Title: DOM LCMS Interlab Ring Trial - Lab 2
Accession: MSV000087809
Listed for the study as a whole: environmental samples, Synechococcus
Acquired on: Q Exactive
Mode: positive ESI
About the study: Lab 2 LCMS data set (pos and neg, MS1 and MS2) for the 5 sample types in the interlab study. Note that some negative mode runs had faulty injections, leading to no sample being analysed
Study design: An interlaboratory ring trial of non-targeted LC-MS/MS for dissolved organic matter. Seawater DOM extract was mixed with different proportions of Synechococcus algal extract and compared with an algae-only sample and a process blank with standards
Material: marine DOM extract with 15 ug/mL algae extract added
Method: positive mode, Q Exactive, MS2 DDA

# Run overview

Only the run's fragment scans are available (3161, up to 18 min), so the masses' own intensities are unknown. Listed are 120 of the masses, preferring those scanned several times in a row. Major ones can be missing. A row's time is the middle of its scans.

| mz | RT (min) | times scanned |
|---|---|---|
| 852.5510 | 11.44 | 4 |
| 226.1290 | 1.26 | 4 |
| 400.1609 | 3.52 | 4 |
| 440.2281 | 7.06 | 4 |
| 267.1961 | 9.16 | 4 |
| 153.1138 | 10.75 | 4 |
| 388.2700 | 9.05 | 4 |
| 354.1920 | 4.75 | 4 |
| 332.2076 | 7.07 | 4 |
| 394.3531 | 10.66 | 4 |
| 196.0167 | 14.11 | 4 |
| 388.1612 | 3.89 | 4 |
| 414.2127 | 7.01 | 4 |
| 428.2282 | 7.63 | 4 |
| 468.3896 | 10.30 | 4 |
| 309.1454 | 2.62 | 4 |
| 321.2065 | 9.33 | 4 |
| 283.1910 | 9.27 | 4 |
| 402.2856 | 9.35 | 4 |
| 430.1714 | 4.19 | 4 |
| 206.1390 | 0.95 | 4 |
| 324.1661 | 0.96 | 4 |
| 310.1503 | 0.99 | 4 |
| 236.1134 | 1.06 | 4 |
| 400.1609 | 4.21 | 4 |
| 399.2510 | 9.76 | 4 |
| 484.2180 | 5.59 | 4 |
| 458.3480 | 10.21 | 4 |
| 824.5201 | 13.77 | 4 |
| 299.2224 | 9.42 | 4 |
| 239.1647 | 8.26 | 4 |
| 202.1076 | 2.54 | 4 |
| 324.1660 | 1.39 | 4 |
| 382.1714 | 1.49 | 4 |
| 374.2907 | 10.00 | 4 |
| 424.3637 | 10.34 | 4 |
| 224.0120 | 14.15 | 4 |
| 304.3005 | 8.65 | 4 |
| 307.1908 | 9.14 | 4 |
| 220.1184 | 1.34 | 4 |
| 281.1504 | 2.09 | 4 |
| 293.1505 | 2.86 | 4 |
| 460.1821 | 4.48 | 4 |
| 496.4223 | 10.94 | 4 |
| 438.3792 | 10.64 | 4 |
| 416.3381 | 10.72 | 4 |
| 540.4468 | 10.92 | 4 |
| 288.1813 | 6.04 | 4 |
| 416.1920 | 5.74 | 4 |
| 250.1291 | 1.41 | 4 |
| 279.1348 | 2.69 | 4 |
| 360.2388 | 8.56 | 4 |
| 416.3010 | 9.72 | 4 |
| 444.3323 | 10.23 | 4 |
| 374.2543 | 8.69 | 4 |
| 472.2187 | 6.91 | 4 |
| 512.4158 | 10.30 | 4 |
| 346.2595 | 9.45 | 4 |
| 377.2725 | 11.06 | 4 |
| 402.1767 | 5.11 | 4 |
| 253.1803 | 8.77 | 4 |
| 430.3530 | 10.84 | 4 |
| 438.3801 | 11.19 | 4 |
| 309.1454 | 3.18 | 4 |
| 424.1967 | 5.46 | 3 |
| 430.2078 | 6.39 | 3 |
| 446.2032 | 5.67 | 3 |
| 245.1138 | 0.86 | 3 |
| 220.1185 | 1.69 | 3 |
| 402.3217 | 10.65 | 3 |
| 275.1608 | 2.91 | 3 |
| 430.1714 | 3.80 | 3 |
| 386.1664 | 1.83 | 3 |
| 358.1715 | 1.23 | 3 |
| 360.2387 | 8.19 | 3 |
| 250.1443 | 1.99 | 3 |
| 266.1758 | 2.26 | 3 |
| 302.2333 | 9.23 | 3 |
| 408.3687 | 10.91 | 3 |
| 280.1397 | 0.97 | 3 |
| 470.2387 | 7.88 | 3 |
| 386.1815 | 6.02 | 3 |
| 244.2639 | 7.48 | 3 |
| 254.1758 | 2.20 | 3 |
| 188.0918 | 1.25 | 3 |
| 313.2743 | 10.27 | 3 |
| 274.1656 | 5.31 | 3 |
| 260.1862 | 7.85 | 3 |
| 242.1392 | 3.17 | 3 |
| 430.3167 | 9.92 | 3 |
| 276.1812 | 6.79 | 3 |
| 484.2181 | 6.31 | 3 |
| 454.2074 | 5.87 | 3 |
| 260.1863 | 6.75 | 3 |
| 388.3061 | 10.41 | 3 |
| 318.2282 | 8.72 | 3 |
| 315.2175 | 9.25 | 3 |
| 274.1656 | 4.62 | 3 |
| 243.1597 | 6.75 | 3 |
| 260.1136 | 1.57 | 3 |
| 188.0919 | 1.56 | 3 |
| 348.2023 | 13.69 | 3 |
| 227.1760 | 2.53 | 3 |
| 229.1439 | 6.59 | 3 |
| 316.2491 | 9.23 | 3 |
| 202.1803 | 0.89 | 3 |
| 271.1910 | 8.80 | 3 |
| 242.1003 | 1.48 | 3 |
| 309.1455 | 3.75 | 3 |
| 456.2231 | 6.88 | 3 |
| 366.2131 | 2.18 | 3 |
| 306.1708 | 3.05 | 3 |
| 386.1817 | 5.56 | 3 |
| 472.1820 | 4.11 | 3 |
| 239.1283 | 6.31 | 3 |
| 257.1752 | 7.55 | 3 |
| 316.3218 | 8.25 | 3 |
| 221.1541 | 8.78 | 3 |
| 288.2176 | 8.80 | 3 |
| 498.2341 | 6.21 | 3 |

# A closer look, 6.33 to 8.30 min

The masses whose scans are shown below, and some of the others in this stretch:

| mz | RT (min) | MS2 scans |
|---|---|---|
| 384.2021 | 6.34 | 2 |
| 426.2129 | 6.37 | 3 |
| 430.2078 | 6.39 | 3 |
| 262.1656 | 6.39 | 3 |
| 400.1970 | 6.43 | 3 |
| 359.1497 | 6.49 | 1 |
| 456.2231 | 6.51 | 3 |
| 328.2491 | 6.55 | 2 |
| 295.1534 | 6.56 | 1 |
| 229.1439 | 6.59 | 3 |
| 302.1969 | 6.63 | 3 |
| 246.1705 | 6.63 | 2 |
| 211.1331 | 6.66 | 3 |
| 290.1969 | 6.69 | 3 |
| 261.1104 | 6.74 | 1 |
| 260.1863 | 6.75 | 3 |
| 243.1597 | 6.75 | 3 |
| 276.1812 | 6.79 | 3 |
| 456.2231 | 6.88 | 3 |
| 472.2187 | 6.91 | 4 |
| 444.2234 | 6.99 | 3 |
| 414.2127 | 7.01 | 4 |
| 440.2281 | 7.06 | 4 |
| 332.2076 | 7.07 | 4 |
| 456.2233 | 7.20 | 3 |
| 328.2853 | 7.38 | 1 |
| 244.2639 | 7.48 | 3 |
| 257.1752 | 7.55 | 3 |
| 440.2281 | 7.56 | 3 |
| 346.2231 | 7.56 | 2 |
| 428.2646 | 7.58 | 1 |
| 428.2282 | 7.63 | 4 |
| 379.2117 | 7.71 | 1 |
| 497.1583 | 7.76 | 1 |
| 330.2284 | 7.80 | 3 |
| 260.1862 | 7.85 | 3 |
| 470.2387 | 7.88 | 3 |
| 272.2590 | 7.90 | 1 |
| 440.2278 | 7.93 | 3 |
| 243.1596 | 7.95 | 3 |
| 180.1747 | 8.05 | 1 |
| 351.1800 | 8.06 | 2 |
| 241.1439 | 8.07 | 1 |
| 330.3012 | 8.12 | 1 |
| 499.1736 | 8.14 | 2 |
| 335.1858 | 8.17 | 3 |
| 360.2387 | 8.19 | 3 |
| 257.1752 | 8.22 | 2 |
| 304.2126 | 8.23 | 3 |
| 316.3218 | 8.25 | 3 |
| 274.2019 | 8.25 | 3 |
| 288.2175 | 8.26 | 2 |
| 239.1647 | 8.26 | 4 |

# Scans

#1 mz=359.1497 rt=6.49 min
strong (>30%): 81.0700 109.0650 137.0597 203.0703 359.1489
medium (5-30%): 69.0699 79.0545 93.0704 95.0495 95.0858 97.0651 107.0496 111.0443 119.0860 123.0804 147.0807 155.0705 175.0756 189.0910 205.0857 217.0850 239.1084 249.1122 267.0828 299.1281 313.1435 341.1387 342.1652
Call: The ion is C20H23O6+. Estimated probability 1.00.
Assigned peaks:
- m/z 359.1489 precursor
- m/z 341.1387 C20H21O5+ (H2O lost)
- m/z 313.1435 C19H21O4+ (CH2O2 lost)
- m/z 299.1281 C18H19O4+ (C2H4O2 lost)
- m/z 249.1122 C14H17O4+
- m/z 205.0857 C12H13O3+
- m/z 203.0703 C12H11O3+
- m/z 189.0910 C12H13O2+
- m/z 175.0756 C11H11O2+
- m/z 155.0705 C8H11O3+
- m/z 147.0807 C10H11O+
- m/z 137.0597 C8H9O2+
- m/z 119.0860 C9H11+
- m/z 111.0443 C6H7O2+
- m/z 109.0650 C7H9O+
- m/z 107.0496 C7H7O+
- m/z 97.0651 C6H9O+
- m/z 95.0858 C7H11+
- m/z 95.0495 C6H7O+
- m/z 93.0704 C7H9+
- m/z 81.0700 C6H9+
- m/z 79.0545 C6H7+
- m/z 69.0699 C5H9+

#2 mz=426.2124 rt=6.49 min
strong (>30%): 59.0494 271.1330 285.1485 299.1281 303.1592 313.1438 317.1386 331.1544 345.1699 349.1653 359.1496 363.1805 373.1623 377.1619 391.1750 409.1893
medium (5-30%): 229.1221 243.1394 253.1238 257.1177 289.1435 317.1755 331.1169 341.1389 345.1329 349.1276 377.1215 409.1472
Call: C21H32NO8+; most likely C21H28O8 as [M+NH4]+. No structure assigned. Estimated probability 0.96.
Assigned peaks:
- m/z 391.1750 C21H27O7+ (H2O + NH3 lost)
- m/z 363.1805 C20H27O6+ (CH5NO2 lost)
- m/z 359.1496 C20H23O6+
- m/z 349.1653 C19H25O6+ (C2H7NO2 lost)
- m/z 349.1276 C18H21O7+
- m/z 345.1699 C20H25O5+
- m/z 345.1329 C19H21O6+
- m/z 341.1389 C20H21O5+
- m/z 331.1544 C19H23O5+
- m/z 331.1169 C18H19O6+
- m/z 317.1755 C19H25O4+
- m/z 317.1386 C18H21O5+
- m/z 313.1438 C19H21O4+
- m/z 303.1592 C18H23O4+
- m/z 299.1281 C18H19O4+
- m/z 289.1435 C17H21O4+
- m/z 285.1485 C18H21O3+
- m/z 229.1221 C15H17O2+
- m/z 59.0494 C3H7O+

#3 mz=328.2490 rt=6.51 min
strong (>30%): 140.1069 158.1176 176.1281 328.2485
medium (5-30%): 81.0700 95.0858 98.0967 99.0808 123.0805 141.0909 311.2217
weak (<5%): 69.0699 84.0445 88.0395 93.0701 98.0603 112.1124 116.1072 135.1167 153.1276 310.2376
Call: C18H33NO4, [M+H]+: CC(C)CC1NC(=O)CCCCCCCC(C)OC(=O)CC1O or an isomer (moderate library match).
Assigned peaks:
- m/z 328.2485 precursor
- m/z 310.2376 C18H32NO3+ (H2O lost)
- m/z 176.1281 C8H18NO3+
- m/z 158.1176 C8H16NO2+
- m/z 140.1069 C8H14NO+
- m/z 135.1167 C10H15+
- m/z 116.1072 C6H14NO+
- m/z 112.1124 C7H14N+

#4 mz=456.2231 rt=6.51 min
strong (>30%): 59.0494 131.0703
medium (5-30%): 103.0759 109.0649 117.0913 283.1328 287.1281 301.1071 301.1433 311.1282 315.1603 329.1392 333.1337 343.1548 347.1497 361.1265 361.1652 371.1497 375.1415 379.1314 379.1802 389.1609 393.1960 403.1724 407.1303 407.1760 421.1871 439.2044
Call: C22H34NO9+; most likely C22H30O9 as [M+NH4]+. No structure assigned. Estimated probability 0.99.
Assigned peaks:
- m/z 421.1871 C22H29O8+ (H2O + NH3 lost)
- m/z 389.1609 C21H25O7+
- m/z 371.1497 C21H23O6+
- m/z 361.1652 C20H25O6+
- m/z 347.1497 C19H23O6+
- m/z 343.1548 C20H23O5+
- m/z 329.1392 C19H21O5+
- m/z 315.1603 C19H23O4+
- m/z 311.1282 C19H19O4+
- m/z 131.0703 C6H11O3+
- m/z 117.0913 C6H13O2+
- m/z 109.0649 C7H9O+
- m/z 103.0759 C5H11O2+
- m/z 59.0494 C3H7O+

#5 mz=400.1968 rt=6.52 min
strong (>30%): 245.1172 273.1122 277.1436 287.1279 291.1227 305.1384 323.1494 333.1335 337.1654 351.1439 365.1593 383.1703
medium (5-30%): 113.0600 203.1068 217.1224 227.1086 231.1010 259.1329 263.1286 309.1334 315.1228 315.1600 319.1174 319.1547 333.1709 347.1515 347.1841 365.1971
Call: C19H30NO8+; most likely C19H26O8 as [M+NH4]+. No structure assigned. Estimated probability 0.97.
Assigned peaks:
- m/z 383.1703 C19H27O8+ (NH3 lost)
- m/z 365.1593 C19H25O7+ (H2O + NH3 lost)
- m/z 351.1439 C18H23O7+
- m/z 337.1654 C18H25O6+ (CH5NO2 lost)
- m/z 333.1335 C18H21O6+
- m/z 323.1494 C17H23O6+ (C2H7NO2 lost)
- m/z 319.1547 C18H23O5+
- m/z 319.1174 C17H19O6+
- m/z 315.1228 C18H19O5+
- m/z 309.1334 C16H21O6+ (C3H9NO2 lost)
- m/z 305.1384 C17H21O5+
- m/z 291.1227 C16H19O5+
- m/z 287.1279 C17H19O4+
- m/z 277.1436 C16H21O4+
- m/z 273.1122 C16H17O4+
- m/z 263.1286 C15H19O4+
- m/z 259.1329 C16H19O3+
- m/z 217.1224 C14H17O2+
- m/z 203.1068 C13H15O2+
- m/z 113.0600 C6H9O2+

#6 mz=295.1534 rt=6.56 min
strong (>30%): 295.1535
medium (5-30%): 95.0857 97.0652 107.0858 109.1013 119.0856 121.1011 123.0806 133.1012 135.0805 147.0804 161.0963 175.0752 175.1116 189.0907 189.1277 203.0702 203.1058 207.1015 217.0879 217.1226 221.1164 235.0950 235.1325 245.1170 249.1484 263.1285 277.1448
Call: Best ion formula, uncertain: C16H23O5+. This scan alone may not settle the call. Estimated probability 0.72.
Assigned peaks:
- m/z 295.1535 precursor
- m/z 277.1448 C16H21O4+ (H2O lost)
- m/z 263.1285 C15H19O4+ (CH4O lost)
- m/z 249.1484 C15H21O3+ (CH2O2 lost)
- m/z 245.1170 C15H17O3+
- m/z 235.1325 C14H19O3+ (C2H4O2 lost)
- m/z 217.1226 C14H17O2+ (C2H6O3 lost)
- m/z 207.1015 C12H15O3+ (C4H8O2 lost)
- m/z 189.1277 C13H17O+
- m/z 189.0907 C12H13O2+
- m/z 175.1116 C12H15O+
- m/z 175.0752 C11H11O2+
- m/z 161.0963 C11H13O+
- m/z 147.0804 C10H11O+
- m/z 135.0805 C9H11O+
- m/z 133.1012 C10H13+
- m/z 121.1011 C9H13+
- m/z 119.0856 C9H11+
- m/z 109.1013 C8H13+
- m/z 107.0858 C8H11+
- m/z 97.0652 C6H9O+
- m/z 95.0857 C7H11+

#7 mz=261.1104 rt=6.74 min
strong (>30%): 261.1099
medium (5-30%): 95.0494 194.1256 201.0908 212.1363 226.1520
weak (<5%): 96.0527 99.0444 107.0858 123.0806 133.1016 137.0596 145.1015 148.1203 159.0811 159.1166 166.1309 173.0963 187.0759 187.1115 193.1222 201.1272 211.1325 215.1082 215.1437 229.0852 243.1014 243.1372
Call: Best ion formula, uncertain: C13H18NaO4+. This spectrum alone may not be enough to confirm it.

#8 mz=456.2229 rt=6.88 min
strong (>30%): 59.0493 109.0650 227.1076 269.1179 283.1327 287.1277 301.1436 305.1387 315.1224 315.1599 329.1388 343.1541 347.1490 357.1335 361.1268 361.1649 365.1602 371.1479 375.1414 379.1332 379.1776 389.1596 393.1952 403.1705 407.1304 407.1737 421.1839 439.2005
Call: C22H34NO9+; most likely C22H30O9 as [M+NH4]+. No structure assigned. Estimated probability 0.97.
Assigned peaks:
- m/z 389.1596 C21H25O7+
- m/z 371.1479 C21H23O6+
- m/z 365.1602 C19H25O7+ (C3H9NO2 lost)
- m/z 361.1649 C20H25O6+
- m/z 357.1335 C20H21O6+
- m/z 347.1490 C19H23O6+
- m/z 343.1541 C20H23O5+
- m/z 329.1388 C19H21O5+
- m/z 315.1599 C19H23O4+
- m/z 305.1387 C17H21O5+
- m/z 227.1076 C15H15O2+
- m/z 109.0650 C7H9O+
- m/z 59.0493 C3H7O+

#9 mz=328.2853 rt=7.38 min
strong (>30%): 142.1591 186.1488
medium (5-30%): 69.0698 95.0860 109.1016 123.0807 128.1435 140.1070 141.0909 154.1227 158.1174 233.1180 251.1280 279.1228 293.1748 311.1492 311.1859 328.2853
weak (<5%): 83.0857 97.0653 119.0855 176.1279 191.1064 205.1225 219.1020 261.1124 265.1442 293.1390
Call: Best ion formula, uncertain: C19H38NO3+. Estimated probability 0.88.
Assigned peaks:
- m/z 328.2853 precursor
- m/z 186.1488 C10H20NO2+
- m/z 176.1279 C8H18NO3+
- m/z 158.1174 C8H16NO2+
- m/z 154.1227 C9H16NO+
- m/z 142.1591 C9H20N+
- m/z 141.0909 C8H13O2+
- m/z 140.1070 C8H14NO+
- m/z 128.1435 C8H18N+
- m/z 109.1016 C8H13+
- m/z 95.0860 C7H11+
- m/z 69.0698 C5H9+

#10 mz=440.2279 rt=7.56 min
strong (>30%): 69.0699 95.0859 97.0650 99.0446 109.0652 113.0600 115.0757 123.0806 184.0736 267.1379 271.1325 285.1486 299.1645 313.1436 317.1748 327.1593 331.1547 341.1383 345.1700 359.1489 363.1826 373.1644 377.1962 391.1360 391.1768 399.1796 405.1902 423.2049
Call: Precursor loses H2O + NH3 to 405.1902. Ranked ion formulas (unconfirmed): C22H34NO8+, score 0.63. The first would be C22H30O8 as [M+NH4]+. Under C22H34NO8+: peaks explained: 405.1902 C22H29O7+, 391.1768 C21H27O7+, 377.1962 C21H29O6+, 373.1644 C21H25O6+, 359.1489 C20H23O6+, 345.1700 C20H25O5+, 341.1383 C20H21O5+, 331.1547 C19H23O5+, 327.1593 C20H23O4+, 317.1748 C19H25O4+, 313.1436 C19H21O4+, 299.1645 C19H23O3+, 115.0757 C6H11O2+, 113.0600 C6H9O2+, 109.0652 C7H9O+, 99.0446 C5H7O2+, 97.0650 C6H9O+, 95.0859 C7H11+, 69.0699 C5H9+. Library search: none.

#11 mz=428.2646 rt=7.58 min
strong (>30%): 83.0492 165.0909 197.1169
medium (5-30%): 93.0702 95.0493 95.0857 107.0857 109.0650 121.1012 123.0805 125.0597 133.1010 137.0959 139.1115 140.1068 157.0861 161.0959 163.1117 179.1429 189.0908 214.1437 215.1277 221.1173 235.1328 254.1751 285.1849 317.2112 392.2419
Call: C22H38NO7+; most likely C22H37NO7 as [M+H]+. No structure assigned. Estimated probability 0.89.
Assigned peaks:
- m/z 392.2419 C22H34NO5+ (2 H2O lost)
- m/z 317.2112 C20H29O3+
- m/z 285.1849 C19H25O2+
- m/z 254.1751 C14H24NO3+
- m/z 235.1328 C14H19O3+
- m/z 221.1173 C13H17O3+
- m/z 215.1277 C11H19O4+
- m/z 214.1437 C11H20NO3+
- m/z 197.1169 C11H17O3+
- m/z 189.0908 C12H13O2+
- m/z 179.1429 C12H19O+
- m/z 165.0909 C10H13O2+
- m/z 163.1117 C11H15O+
- m/z 161.0959 C11H13O+
- m/z 157.0861 C8H13O3+
- m/z 140.1068 C8H14NO+
- m/z 139.1115 C9H15O+
- m/z 137.0959 C9H13O+
- m/z 133.1010 C10H13+
- m/z 125.0597 C7H9O2+
- m/z 121.1012 C9H13+
- m/z 109.0650 C7H9O+
- m/z 107.0857 C8H11+
- m/z 95.0857 C7H11+
- m/z 95.0493 C6H7O+
- m/z 93.0702 C7H9+
- m/z 83.0492 C5H7O+

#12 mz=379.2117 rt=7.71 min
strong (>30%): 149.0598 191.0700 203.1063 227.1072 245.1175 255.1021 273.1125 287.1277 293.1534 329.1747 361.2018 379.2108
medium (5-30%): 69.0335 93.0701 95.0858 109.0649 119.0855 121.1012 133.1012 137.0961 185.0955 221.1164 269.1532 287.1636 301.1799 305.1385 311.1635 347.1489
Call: C21H31O6+; most likely C21H30O6 as [M+H]+. No structure assigned. Estimated probability 0.90.
Assigned peaks:
- m/z 379.2108 precursor
- m/z 361.2018 C21H29O5+ (H2O lost)
- m/z 329.1747 C20H25O4+
- m/z 311.1635 C20H23O3+
- m/z 305.1385 C17H21O5+ (C4H10O lost)
- m/z 301.1799 C19H25O3+ (C2H6O3 lost)
- m/z 293.1534 C20H21O2+
- m/z 287.1636 C18H23O3+ (C3H8O3 lost)
- m/z 269.1532 C18H21O2+
- m/z 245.1175 C15H17O3+
- m/z 203.1063 C13H15O2+
- m/z 191.0700 C11H11O3+
- m/z 185.0955 C13H13O+
- m/z 149.0598 C9H9O2+
- m/z 137.0961 C9H13O+
- m/z 133.1012 C10H13+
- m/z 121.1012 C9H13+
- m/z 119.0855 C9H11+
- m/z 109.0649 C7H9O+
- m/z 95.0858 C7H11+
- m/z 93.0701 C7H9+
- m/z 69.0335 C4H5O+

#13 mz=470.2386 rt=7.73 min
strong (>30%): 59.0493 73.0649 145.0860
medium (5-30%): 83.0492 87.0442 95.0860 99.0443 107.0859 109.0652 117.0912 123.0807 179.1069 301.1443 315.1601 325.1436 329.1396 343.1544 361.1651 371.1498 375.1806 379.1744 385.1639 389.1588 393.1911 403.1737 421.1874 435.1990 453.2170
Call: C23H36NO9+; most likely C23H32O9 as [M+NH4]+. No structure assigned. Estimated probability 0.85.
Assigned peaks:
- m/z 421.1874 C22H29O8+
- m/z 393.1911 C21H29O7+ (C2H7NO2 lost)
- m/z 389.1588 C21H25O7+
- m/z 385.1639 C22H25O6+
- m/z 379.1744 C20H27O7+ (C3H9NO2 lost)
- m/z 375.1806 C21H27O6+
- m/z 371.1498 C21H23O6+
- m/z 361.1651 C20H25O6+
- m/z 343.1544 C20H23O5+
- m/z 325.1436 C20H21O4+
- m/z 179.1069 C11H15O2+
- m/z 145.0860 C7H13O3+
- m/z 117.0912 C6H13O2+
- m/z 109.0652 C7H9O+
- m/z 107.0859 C8H11+
- m/z 99.0443 C5H7O2+
- m/z 95.0860 C7H11+
- m/z 87.0442 C4H7O2+
- m/z 83.0492 C5H7O+
- m/z 73.0649 C4H9O+
- m/z 59.0493 C3H7O+

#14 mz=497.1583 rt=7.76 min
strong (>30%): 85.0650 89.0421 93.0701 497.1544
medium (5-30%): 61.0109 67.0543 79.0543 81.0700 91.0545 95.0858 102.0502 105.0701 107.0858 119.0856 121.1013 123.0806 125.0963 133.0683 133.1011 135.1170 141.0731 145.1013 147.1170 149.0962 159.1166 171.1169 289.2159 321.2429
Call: Fragments with one fitting formula: 171.1169 C13H15+, 159.1166 C12H15+, 149.0962 C10H13O+, 147.1170 C11H15+, 145.1013 C11H13+, 135.1170 C10H15+, 133.1011 C10H13+, 125.0963 C8H13O+, 121.1013 C9H13+, 119.0856 C9H11+, 107.0858 C8H11+, 105.0701 C8H9+, 95.0858 C7H11+, 93.0701 C7H9+, 91.0545 C7H7+, 85.0650 C5H9O+, 81.0700 C6H9+, 79.0543 C6H7+, 67.0543 C5H7+. Formula: undetermined. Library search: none.

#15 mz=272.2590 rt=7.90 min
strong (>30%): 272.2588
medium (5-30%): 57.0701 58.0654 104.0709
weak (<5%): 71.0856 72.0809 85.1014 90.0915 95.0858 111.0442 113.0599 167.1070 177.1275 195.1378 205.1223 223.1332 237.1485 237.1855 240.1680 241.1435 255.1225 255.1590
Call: Likely 2-(Dodecyldimethylammonio)acetate, CCCCCCCCCCCC[N+](C)(C)CC(=O)[O-] or a close isomer (C16H33NO2, [M+H]+). Estimated probability 0.80. Likely class: Carboxylic acids and derivatives.
Assigned peaks:
- m/z 272.2588 precursor
- m/z 104.0709 C4H10NO2+
- m/z 90.0915 C4H12NO+
- m/z 85.1014 C6H13+
- m/z 71.0856 C5H11+
- m/z 58.0654 C3H8N+
- m/z 57.0701 C4H9+

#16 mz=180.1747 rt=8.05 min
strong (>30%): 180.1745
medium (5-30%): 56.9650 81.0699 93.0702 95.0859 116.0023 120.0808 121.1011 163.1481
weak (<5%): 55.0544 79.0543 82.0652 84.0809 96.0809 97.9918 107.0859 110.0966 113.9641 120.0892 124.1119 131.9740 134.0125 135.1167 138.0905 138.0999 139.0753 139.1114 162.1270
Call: Best ion formula, uncertain: C12H22N+. May be an in-source fragment. Estimated probability 0.51.
Assigned peaks:
- m/z 180.1745 precursor
- m/z 163.1481 C12H19+ (NH3 lost)
- m/z 135.1167 C10H15+ (C2H7N lost)
- m/z 124.1119 C8H14N+ (C4H8 lost)
- m/z 121.1011 C9H13+ (C3H9N lost)
- m/z 110.0966 C7H12N+ (C5H10 lost)
- m/z 107.0859 C8H11+ (C4H11N lost)
- m/z 96.0809 C6H10N+ (C6H12 lost)
- m/z 95.0859 C7H11+ (C5H11N lost)
- m/z 93.0702 C7H9+ (C5H13N lost)
- m/z 84.0809 C5H10N+ (C7H12 lost)
- m/z 82.0652 C5H8N+ (C7H14 lost)
- m/z 81.0699 C6H9+ (C6H13N lost)
- m/z 79.0543 C6H7+
- m/z 55.0544 C4H7+

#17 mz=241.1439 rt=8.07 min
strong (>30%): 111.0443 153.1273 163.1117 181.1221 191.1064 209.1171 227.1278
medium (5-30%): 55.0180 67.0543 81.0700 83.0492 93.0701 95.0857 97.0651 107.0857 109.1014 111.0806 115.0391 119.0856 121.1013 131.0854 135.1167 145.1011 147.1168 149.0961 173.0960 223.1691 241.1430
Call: C13H21O4+; most likely C13H20O4 as [M+H]+. No structure assigned. Estimated probability 0.72.
Possible structures for C13H20O4 [M+H]+ (probability):
- methyl 7-(3-hydroxy-5-oxocyclopenten-1-yl)heptanoate, COC(=O)CCCCCCC1=CC(O)CC1=O: 0.09
- methyl 7-(2,5-dioxocyclopentyl)heptanoate, COC(=O)CCCCCCC1C(=O)CCC1=O: 0.09
- methyl 7-(2-methyl-5-oxo-2H-furan-4-yl)heptanoate, COC(=O)CCCCCCC1=CC(C)OC1=O: 0.04
- methyl 7-(4-hydroxy-5-oxocyclopenten-1-yl)heptanoate, COC(=O)CCCCCCC1=CCC(O)C1=O: 0.04
- something else: 0.74
Assigned peaks:
- m/z 241.1430 precursor
- m/z 227.1278 C12H19O4+ (CH2 lost)
- m/z 209.1171 C12H17O3+ (CH4O lost)
- m/z 191.1064 C12H15O2+
- m/z 181.1221 C11H17O2+ (C2H4O2 lost)
- m/z 173.0960 C12H13O+
- m/z 163.1117 C11H15O+ (C2H6O3 lost)
- m/z 153.1273 C10H17O+ (C3H4O3 lost)
- m/z 149.0961 C10H13O+ (C3H8O3 lost)
- m/z 147.1168 C11H15+ (C2H6O4 lost)
- m/z 145.1011 C11H13+
- m/z 135.1167 C10H15+
- m/z 131.0854 C10H11+
- m/z 121.1013 C9H13+
- m/z 119.0856 C9H11+
- m/z 115.0391 C5H7O3+
- m/z 111.0806 C7H11O+
- m/z 111.0443 C6H7O2+
- m/z 109.1014 C8H13+
- m/z 107.0857 C8H11+
- m/z 97.0651 C6H9O+
- m/z 95.0857 C7H11+
- m/z 93.0701 C7H9+
- m/z 83.0492 C5H7O+
- m/z 81.0700 C6H9+
- m/z 67.0543 C5H7+
- m/z 55.0180 C3H3O+

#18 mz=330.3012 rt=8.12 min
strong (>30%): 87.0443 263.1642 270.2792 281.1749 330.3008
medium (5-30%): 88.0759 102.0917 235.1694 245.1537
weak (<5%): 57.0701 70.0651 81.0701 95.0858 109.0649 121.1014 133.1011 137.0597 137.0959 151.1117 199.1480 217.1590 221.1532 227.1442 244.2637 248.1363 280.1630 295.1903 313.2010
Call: Best ion formula, uncertain: C19H40NO3+. Estimated probability 0.88.
Assigned peaks:
- m/z 330.3008 precursor
- m/z 270.2792 C17H36NO+ (C2H4O2 lost)
- m/z 244.2637 C15H34NO+ (C4H6O2 lost)
- m/z 102.0917 C5H12NO+
- m/z 88.0759 C4H10NO+
- m/z 87.0443 C4H7O2+

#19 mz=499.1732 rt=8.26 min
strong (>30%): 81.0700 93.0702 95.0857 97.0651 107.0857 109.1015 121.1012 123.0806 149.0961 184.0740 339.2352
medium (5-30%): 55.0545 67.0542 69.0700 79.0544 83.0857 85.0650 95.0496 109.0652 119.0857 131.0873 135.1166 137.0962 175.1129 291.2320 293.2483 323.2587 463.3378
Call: Ranked ion formulas (unconfirmed): C23H32O10P+, score 0.68. The first would be C23H31O10P as [M+H]+. Under C23H32O10P+: assigned product ions: 175.1129 C12H15O+, 149.0961 C10H13O+, 137.0962 C9H13O+, 135.1166 C10H15+, 121.1012 C9H13+, 119.0857 C9H11+, 109.1015 C8H13+, 109.0652 C7H9O+, 107.0857 C8H11+, 97.0651 C6H9O+, 95.0857 C7H11+, 95.0496 C6H7O+, 93.0702 C7H9+, 85.0650 C5H9O+, 83.0857 C6H11+, 81.0700 C6H9+, 79.0544 C6H7+, 69.0700 C5H9+, 67.0542 C5H7+, 55.0545 C4H7+. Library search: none.

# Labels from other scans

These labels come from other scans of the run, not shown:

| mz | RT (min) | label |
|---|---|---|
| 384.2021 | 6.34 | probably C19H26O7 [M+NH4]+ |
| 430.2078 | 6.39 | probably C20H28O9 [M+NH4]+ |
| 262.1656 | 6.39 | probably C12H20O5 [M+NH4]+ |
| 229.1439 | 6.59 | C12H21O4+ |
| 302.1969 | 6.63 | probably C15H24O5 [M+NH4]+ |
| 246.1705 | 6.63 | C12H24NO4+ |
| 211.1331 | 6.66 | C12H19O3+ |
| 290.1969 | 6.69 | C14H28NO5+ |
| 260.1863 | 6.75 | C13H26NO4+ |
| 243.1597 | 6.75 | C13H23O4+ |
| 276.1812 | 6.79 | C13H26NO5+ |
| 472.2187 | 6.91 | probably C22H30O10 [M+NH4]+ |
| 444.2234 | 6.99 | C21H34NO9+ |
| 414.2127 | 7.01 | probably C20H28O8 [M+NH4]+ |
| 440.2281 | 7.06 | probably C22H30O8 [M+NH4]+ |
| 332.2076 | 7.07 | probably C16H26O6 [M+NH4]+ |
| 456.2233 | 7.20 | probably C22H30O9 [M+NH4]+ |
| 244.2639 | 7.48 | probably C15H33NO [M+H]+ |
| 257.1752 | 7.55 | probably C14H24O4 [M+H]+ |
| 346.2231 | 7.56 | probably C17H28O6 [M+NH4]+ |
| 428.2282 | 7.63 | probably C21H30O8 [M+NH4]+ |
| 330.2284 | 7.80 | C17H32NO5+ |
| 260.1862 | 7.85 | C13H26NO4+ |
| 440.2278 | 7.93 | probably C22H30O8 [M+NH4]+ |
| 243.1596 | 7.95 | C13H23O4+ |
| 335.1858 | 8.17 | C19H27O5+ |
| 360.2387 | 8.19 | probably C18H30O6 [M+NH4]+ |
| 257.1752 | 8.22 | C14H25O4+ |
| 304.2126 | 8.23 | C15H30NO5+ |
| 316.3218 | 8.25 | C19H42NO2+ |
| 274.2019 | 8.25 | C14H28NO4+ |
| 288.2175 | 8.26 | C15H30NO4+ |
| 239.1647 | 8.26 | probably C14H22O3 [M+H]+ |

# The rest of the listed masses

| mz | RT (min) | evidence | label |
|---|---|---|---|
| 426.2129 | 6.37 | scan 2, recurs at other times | probably C21H28O8 [M+NH4]+ (perhaps background, or a peak's tail) |
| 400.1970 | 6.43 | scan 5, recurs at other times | probably C19H26O8 [M+NH4]+ (perhaps background, or a peak's tail) |
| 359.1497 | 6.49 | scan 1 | C20H23O6+ |
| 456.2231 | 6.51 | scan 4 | probably C22H30O9 [M+NH4]+ |
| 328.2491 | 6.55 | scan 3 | tentatively CC(C)CC1NC(=O)CCCCCCCC(C)OC(=O)CC1O or an isomer, C18H33NO4 [M+H]+ |
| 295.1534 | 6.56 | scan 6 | tentatively C16H23O5+ |
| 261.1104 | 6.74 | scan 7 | tentatively C13H18NaO4+ |
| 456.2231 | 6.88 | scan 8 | probably C22H30O9 [M+NH4]+ |
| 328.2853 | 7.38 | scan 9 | tentatively C19H38NO3+ |
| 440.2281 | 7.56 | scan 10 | not assigned |
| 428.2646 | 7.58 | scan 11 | probably C22H37NO7 [M+H]+ |
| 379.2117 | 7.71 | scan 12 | probably C21H30O6 [M+H]+ |
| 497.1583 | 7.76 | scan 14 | not assigned |
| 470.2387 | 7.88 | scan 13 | probably C23H32O9 [M+NH4]+ |
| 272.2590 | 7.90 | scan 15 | likely 2-(Dodecyldimethylammonio)acetate or an isomer, C16H33NO2 [M+H]+, usually a lab contaminant |
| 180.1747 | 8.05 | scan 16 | tentatively C12H22N+ |
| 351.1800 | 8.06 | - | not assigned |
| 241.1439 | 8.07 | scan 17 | probably C13H20O4 [M+H]+ |
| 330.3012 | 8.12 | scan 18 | tentatively C19H40NO3+ |
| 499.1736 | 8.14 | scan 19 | not assigned |